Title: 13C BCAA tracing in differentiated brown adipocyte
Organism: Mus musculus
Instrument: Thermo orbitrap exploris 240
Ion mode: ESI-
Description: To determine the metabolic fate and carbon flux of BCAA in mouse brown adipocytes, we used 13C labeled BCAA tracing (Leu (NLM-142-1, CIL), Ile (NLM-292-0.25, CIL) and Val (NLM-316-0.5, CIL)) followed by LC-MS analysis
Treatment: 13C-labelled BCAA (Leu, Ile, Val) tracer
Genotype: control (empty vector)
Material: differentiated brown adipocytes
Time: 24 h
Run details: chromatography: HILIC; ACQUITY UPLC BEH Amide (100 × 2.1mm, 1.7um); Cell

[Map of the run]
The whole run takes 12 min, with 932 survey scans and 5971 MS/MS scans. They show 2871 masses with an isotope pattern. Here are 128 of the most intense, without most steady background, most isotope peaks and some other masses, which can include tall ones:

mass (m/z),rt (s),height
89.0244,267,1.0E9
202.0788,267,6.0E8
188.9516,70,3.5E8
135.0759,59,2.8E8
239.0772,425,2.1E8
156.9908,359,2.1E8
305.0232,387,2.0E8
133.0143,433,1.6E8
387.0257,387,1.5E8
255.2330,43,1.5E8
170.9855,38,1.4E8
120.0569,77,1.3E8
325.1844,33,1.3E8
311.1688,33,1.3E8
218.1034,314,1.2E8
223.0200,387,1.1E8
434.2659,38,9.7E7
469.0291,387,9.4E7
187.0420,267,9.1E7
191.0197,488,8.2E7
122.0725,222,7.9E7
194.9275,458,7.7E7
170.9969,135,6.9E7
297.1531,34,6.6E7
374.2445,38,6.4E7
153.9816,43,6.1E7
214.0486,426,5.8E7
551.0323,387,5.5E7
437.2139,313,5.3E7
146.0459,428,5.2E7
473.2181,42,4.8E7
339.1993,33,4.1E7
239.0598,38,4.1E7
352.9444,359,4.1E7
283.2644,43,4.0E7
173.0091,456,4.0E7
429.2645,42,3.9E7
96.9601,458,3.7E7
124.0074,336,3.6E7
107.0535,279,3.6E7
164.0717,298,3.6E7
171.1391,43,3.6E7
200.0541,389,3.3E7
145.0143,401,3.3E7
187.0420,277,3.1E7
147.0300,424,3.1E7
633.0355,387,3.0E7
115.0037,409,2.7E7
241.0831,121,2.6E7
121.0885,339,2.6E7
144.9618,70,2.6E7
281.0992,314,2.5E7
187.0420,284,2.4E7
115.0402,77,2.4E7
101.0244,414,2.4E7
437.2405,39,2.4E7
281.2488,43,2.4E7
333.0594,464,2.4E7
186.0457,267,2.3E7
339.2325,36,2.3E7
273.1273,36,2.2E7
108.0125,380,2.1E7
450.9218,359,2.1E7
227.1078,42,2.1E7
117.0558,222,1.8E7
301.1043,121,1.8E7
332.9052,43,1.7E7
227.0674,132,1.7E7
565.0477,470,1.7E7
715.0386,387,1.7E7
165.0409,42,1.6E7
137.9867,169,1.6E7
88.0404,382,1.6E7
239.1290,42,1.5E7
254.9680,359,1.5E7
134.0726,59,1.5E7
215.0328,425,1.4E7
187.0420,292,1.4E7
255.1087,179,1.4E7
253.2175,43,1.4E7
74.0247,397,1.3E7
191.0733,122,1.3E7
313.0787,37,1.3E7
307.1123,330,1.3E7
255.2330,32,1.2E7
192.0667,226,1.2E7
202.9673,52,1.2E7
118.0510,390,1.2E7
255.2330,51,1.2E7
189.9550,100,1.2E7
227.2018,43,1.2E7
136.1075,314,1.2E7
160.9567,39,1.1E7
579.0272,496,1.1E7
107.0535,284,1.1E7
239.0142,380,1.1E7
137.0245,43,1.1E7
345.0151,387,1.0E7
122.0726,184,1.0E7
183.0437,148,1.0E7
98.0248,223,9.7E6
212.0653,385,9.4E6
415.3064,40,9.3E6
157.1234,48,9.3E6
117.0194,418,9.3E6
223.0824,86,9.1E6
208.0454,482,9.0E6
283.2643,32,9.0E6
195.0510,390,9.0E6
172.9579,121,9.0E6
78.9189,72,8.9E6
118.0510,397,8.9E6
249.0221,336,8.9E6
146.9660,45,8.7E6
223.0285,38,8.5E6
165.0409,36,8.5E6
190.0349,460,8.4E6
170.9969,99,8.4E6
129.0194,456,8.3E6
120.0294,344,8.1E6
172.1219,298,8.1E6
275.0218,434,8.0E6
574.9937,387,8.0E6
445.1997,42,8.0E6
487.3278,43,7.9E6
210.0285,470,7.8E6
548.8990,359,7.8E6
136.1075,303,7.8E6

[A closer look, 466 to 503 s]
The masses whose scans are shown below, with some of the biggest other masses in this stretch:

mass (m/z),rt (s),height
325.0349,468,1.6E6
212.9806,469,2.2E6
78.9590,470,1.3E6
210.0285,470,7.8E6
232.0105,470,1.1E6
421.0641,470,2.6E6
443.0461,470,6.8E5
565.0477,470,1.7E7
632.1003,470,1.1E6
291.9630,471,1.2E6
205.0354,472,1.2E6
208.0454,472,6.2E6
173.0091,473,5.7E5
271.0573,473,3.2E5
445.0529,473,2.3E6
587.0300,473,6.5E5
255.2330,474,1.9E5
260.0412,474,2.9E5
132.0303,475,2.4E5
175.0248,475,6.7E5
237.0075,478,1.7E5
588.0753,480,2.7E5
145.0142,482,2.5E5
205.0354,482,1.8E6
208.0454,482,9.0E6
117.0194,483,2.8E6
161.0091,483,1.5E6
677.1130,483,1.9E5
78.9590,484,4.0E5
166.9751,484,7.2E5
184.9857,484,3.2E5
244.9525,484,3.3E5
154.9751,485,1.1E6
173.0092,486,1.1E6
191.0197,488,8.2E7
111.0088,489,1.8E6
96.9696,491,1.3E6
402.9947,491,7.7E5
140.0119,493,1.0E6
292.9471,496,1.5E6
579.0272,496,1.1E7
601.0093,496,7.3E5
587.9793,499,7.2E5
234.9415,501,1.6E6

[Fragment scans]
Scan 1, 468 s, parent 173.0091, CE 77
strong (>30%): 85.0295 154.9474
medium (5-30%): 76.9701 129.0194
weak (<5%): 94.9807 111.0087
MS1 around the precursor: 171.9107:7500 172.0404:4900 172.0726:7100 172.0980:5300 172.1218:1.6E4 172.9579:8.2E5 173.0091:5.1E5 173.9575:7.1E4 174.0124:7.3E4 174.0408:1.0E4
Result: Likely Aconitic acid, O=C(O)C=C(CC(=O)O)C(=O)O (C6H6O6, [M-H]-). Much of the strong signal is not assigned to this ion. The spectrum may be mixed.

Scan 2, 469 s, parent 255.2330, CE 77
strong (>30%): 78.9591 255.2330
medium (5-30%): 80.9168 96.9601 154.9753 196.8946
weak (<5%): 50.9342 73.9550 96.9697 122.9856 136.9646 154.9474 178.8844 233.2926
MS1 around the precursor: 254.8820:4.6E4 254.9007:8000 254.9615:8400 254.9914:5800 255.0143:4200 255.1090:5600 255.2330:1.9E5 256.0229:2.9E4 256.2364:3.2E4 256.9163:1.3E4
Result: Likely formula C16H32O2 ([M-H]-, ion C16H31O2-).

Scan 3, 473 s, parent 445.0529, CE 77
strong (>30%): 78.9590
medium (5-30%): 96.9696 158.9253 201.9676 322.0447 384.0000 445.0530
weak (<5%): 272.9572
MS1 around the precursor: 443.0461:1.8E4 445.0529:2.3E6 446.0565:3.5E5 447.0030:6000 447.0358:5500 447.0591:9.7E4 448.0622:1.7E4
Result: [M-H]- of Cdp-ethanolamine (C11H20N4O11P2); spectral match. NCCOP(=O)(O)OP(=O)(O)OCC1OC(n2ccc(N)nc2=O)C(O)C1O. (Pyrimidine nucleotides).
Assigned peaks: 445.0530 = C11H19N4O11P2- (precursor); 384.0000 = C9H12N3O10P2- from *P(=O)(O)OP(=O)(O)OCC1OC(n2ccc(N)nc2=O)C(O)C1O; 322.0447 = C9H13N3O8P- from *OP(=O)(O)OCC1OC(n2ccc(N)nc2=O)C(O)C1O; 272.9572 = C5H7O9P2-; 201.9676 = C2H6NO6P2-; 96.9696 = H2O4P- dihydrogen phosphate; 78.9590 = O3P- metaphosphate

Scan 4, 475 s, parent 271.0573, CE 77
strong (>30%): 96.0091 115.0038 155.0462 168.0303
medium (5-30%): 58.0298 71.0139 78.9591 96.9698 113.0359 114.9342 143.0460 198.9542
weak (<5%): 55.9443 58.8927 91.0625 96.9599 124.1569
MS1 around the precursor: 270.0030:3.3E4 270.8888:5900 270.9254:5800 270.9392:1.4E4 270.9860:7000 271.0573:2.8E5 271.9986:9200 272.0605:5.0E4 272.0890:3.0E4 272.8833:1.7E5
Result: Ion formula C10H11N2O7-; adduct and structure open. Class: Carboxylic acids and derivatives.
Assigned peaks: 168.0303 = C7H6NO4-; 155.0462 = C6H7N2O3-; 143.0460 = C5H7N2O3-; 115.0038 = C4H3O4-; 113.0359 = C4H5N2O2-; 96.0091 = C4H2NO2-; 71.0139 = C3H3O2-; 58.0298 = C2H4NO-

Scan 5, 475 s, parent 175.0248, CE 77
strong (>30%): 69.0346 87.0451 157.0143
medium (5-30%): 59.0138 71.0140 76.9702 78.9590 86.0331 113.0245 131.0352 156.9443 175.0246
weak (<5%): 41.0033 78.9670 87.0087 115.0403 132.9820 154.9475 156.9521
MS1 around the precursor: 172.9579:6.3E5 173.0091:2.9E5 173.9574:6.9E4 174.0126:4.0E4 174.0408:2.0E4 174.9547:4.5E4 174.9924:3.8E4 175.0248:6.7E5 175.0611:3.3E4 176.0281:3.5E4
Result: [M-H]- of C6H8O6. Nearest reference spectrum Tricarballylic acid, OC(=O)CC(CC(=O)O)C(=O)O; the fit is partial, so an isomer is as likely. (Carboxylic acids and derivatives).
Assigned peaks: 175.0246 = C6H7O6- (precursor); 157.0143 = C6H5O5- loss of H2O; 131.0352 = C5H7O4- loss of CO2; 113.0245 = C5H5O3- loss of CH2O3; 87.0451 = C4H7O2- loss of C2O4; 71.0140 = C3H3O2-; 69.0346 = C4H5O-; 59.0138 = C2H3O2-

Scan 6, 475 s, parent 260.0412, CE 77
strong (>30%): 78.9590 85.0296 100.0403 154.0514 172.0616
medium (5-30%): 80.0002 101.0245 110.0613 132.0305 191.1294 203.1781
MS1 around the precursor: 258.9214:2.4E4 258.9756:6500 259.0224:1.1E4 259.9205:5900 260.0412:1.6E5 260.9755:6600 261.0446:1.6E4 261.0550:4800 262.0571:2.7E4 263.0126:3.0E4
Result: C9H10NO8- fits the precursor's mass; [M-H]- of C9H11NO8. Structure not assigned.
Assigned peaks: 172.0616 = C7H10NO4- loss of C2O4; 154.0514 = C7H8NO3-; 132.0305 = C4H6NO4-; 110.0613 = C6H8NO-; 101.0245 = C4H5O3-; 100.0403 = C4H6NO2-; 85.0296 = C4H5O2-

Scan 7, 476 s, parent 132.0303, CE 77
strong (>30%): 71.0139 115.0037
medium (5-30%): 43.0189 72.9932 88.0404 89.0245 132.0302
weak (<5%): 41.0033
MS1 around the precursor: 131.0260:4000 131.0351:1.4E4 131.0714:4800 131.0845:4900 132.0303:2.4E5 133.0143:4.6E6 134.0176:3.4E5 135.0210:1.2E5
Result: Ion formula C4H6NO4-; adduct and structure open. Class: Carboxylic acids and derivatives.
Assigned peaks: 132.0302 = C4H6NO4- (precursor); 115.0037 = C4H3O4- loss of NH3; 89.0245 = C3H5O3- loss of HNCO; 88.0404 = C3H6NO2- loss of CO2; 72.9932 = C2HO3- loss of C2H5NO; 71.0139 = C3H3O2- loss of CH3NO2; 43.0189 = C2H3O- loss of C2H3NO3

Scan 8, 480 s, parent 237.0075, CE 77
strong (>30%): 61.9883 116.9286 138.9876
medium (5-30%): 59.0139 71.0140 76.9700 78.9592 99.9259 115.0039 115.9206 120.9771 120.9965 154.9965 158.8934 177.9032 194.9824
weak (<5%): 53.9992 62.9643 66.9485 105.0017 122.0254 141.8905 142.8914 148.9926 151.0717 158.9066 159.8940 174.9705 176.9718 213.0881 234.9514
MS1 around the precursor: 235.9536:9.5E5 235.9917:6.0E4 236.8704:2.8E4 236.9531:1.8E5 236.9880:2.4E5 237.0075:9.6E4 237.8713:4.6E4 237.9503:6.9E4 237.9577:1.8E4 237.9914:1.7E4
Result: Reads as inorganic or metal-containing ion. The spectrum may be mixed.

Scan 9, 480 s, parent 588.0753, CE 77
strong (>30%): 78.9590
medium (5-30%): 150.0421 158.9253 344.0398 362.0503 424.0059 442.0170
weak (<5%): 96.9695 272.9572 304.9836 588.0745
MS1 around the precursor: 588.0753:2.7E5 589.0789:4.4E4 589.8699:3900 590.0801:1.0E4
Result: Level 2: GDP-L-fucose | C16H25N5O15P2 | [M-H]- | CC1OC(OP(=O)(O)OP(=O)(O)OCC2OC(n3cnc4c(=O)nc(N)[nH]c43)C(O)C2O)C(O)C(O)C1O Stereochemistry is not determined. Compound class: Purine nucleotides.
Assigned peaks: 588.0745 = C16H24N5O15P2- (precursor); 442.0170 = C10H14N5O11P2-; 304.9836 = C6H11O10P2-; 272.9572 = C5H7O9P2-; 150.0421 = C5H4N5O-; 96.9695 = H2O4P-; 78.9590 = O3P-

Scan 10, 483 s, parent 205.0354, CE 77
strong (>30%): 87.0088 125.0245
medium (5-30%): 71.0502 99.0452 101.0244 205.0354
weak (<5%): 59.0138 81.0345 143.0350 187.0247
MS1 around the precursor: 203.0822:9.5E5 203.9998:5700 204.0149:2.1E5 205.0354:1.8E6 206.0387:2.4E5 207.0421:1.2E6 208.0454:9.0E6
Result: Putatively 2-methylcitrate (C7H10O7, [M-H]-): O=C(O)C(C)C(O)(CC(=O)O)C(=O)O. Belongs to Carboxylic acids and derivatives.
Assigned peaks: 205.0354 = C7H9O7- (precursor); 125.0245 = C6H5O3- loss of CH4O4; 101.0244 = C4H5O3-; 99.0452 = C5H7O2-; 87.0088 = C3H3O3-; 81.0345 = C5H5O-; 71.0502 = C4H7O-

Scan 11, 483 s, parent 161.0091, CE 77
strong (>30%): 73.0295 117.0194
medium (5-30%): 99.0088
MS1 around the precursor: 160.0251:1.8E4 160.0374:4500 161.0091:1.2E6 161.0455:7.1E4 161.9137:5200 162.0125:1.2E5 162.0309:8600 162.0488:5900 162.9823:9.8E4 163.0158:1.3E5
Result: Likely formula C5H6O6 ([M-H]-, ion C5H5O6-).
Assigned peaks: 117.0194 = C4H5O4- loss of CO2; 99.0088 = C4H3O3- loss of CH2O3; 73.0295 = C3H5O2- loss of C2O4
Ranked candidates for C5H6O6 [M-H]-: ethane-1,1,2-tricarboxylic acid, O=C(O)CC(C(=O)O)C(=O)O 0.07; 4-carboxyoxy-4-oxobutanoic acid, O=C(O)CCC(=O)OC(=O)O 0.04; not listed 0.89

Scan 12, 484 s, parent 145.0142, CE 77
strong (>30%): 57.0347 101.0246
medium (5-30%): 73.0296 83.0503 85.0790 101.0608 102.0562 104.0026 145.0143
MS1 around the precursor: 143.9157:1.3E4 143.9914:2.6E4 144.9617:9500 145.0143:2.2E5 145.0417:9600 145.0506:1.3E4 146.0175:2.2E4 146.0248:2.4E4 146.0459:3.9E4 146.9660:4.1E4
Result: Ion formula C5H5O5-; adduct and structure open.
Assigned peaks: 145.0143 = C5H5O5- (precursor); 101.0246 = C4H5O3- loss of CO2; 73.0296 = C3H5O2- loss of C2O3; 57.0347 = C3H5O- loss of C2O4

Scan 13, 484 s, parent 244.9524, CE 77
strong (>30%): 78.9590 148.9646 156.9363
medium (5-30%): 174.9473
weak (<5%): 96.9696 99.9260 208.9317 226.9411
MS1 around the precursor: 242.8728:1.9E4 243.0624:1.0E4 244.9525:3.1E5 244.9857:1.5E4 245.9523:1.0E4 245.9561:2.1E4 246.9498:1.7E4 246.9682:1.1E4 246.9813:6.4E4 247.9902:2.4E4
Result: Reads as inorganic or metal-containing ion.

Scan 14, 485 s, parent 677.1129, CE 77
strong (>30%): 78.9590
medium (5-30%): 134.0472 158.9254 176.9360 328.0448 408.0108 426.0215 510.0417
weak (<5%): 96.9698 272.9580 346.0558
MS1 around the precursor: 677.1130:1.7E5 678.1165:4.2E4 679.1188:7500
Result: Likely formula C21H28N8O14P2 ([M-H]-, ion C21H27N8O14P2-).
Assigned peaks: 510.0417 = C16H13N7O11P-; 134.0472 = C5H4N5-; 78.9590 = O3P-
Ranked candidates for C21H28N8O14P2 [M-H]-: N=c1ccc(C(N)=O)cn1C1OC(COP(=O)(O)OP(=O)(O)OCC2OC(n3cnc4c(N)ncnc43)C(O)C2O)C(O)C1O 0.26; NNC(=O)c1cc[n+](C2OC(COP(=O)(O)OP(=O)(O)OCC3OC(n4cnc5c(N)ncnc54)C(O)C3O)C(O)C2[O-])cc1 0.16; not listed 0.58

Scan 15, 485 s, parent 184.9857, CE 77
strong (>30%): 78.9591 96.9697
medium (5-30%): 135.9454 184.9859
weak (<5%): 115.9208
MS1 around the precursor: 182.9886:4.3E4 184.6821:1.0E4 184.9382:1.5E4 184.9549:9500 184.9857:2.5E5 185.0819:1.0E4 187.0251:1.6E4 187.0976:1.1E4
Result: Likely formula C3H7O7P ([M-H]-, ion C3H6O7P-).
Assigned peaks: 184.9859 = C3H6O7P- (precursor); 96.9697 = H2O4P- loss of C3H4O3; 78.9591 = O3P-

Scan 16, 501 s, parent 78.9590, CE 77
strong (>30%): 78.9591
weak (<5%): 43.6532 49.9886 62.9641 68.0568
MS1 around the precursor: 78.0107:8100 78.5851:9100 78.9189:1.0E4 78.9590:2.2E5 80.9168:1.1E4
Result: Reads as inorganic or metal-containing ion. A better scan would help confirm this.

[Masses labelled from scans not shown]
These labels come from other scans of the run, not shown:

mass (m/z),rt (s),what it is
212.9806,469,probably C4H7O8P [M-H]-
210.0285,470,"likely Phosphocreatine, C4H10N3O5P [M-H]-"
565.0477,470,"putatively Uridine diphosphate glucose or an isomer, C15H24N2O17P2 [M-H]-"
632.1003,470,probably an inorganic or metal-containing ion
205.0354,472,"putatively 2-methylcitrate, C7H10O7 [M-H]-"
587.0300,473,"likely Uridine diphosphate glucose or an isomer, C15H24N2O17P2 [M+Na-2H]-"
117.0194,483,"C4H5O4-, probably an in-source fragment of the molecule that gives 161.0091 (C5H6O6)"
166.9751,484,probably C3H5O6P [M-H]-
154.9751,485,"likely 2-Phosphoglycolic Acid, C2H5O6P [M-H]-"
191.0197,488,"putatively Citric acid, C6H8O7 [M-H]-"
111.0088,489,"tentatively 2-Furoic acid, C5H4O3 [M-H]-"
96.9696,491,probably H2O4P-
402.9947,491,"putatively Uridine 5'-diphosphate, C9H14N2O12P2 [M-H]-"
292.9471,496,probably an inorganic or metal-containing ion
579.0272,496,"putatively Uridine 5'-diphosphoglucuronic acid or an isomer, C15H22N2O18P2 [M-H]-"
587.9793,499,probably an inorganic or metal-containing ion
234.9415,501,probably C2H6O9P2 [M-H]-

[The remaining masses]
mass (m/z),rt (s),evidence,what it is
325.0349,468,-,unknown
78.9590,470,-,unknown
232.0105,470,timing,probably [M+Na-2H]- of the molecule that gives 210.0285 (likely Phosphocreatine)
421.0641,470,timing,probably [2M-H]- of the molecule that gives 210.0285 (likely Phosphocreatine)
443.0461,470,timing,probably [2M+Na-2H]- of the molecule that gives 210.0285 (likely Phosphocreatine)
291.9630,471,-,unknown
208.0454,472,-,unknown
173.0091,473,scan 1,"likely Aconitic acid, C6H6O6 [M-H]- (the spectrum may be mixed)"
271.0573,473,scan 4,C10H11N2O7-
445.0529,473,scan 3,"putatively Cdp-ethanolamine, C11H20N4O11P2 [M-H]-"
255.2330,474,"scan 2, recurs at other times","probably C16H32O2 [M-H]- (perhaps background, or a peak's tail)"
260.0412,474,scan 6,probably C9H11NO8 [M-H]-
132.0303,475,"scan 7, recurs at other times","C4H6NO4- (perhaps background, or a peak's tail)"
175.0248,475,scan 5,"tentatively Tricarballylic acid or an isomer, C6H8O6 [M-H]-"
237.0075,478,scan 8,probably an inorganic or metal-containing ion
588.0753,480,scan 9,"putatively GDP-L-fucose or an isomer, C16H25N5O15P2 [M-H]-"
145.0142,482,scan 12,C5H5O5-
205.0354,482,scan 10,"putatively 2-methylcitrate, C7H10O7 [M-H]-"
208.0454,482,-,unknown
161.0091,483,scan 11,probably C5H6O6 [M-H]-
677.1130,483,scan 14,probably C21H28N8O14P2 [M-H]-
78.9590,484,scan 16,probably an inorganic or metal-containing ion
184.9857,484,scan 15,probably C3H7O7P [M-H]-
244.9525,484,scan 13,probably an inorganic or metal-containing ion
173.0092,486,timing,probably [M-H-H2O]- of the molecule that gives 191.0197 (putatively Citric acid)
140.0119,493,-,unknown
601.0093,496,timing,probably [M+Na-2H]- of the molecule that gives 579.0272 (putatively Uridine 5'-diphosphoglucuronic acid or an isomer)

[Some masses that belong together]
- At 470 s, 4 masses probably come from one molecule, likely Phosphocreatine (C4H10N3O5P): 210.0285 [M-H]-, 232.0105 [M+Na-2H]-, 421.0641 [2M-H]- and 443.0461 [2M+Na-2H]-.
- At 483 s, 2 masses probably come from one molecule, C5H6O6: 161.0091 [M-H]- and 117.0194 fragment.
- At 488 s, 2 masses probably come from one molecule, putatively Citric acid (C6H8O7): 191.0197 [M-H]- and 173.0092 [M-H-H2O]-.
- At 496 s, 2 masses probably come from one molecule, putatively Uridine 5'-diphosphoglucuronic acid or an isomer (C15H22N2O18P2): 579.0272 [M-H]- and 601.0093 [M+Na-2H]-.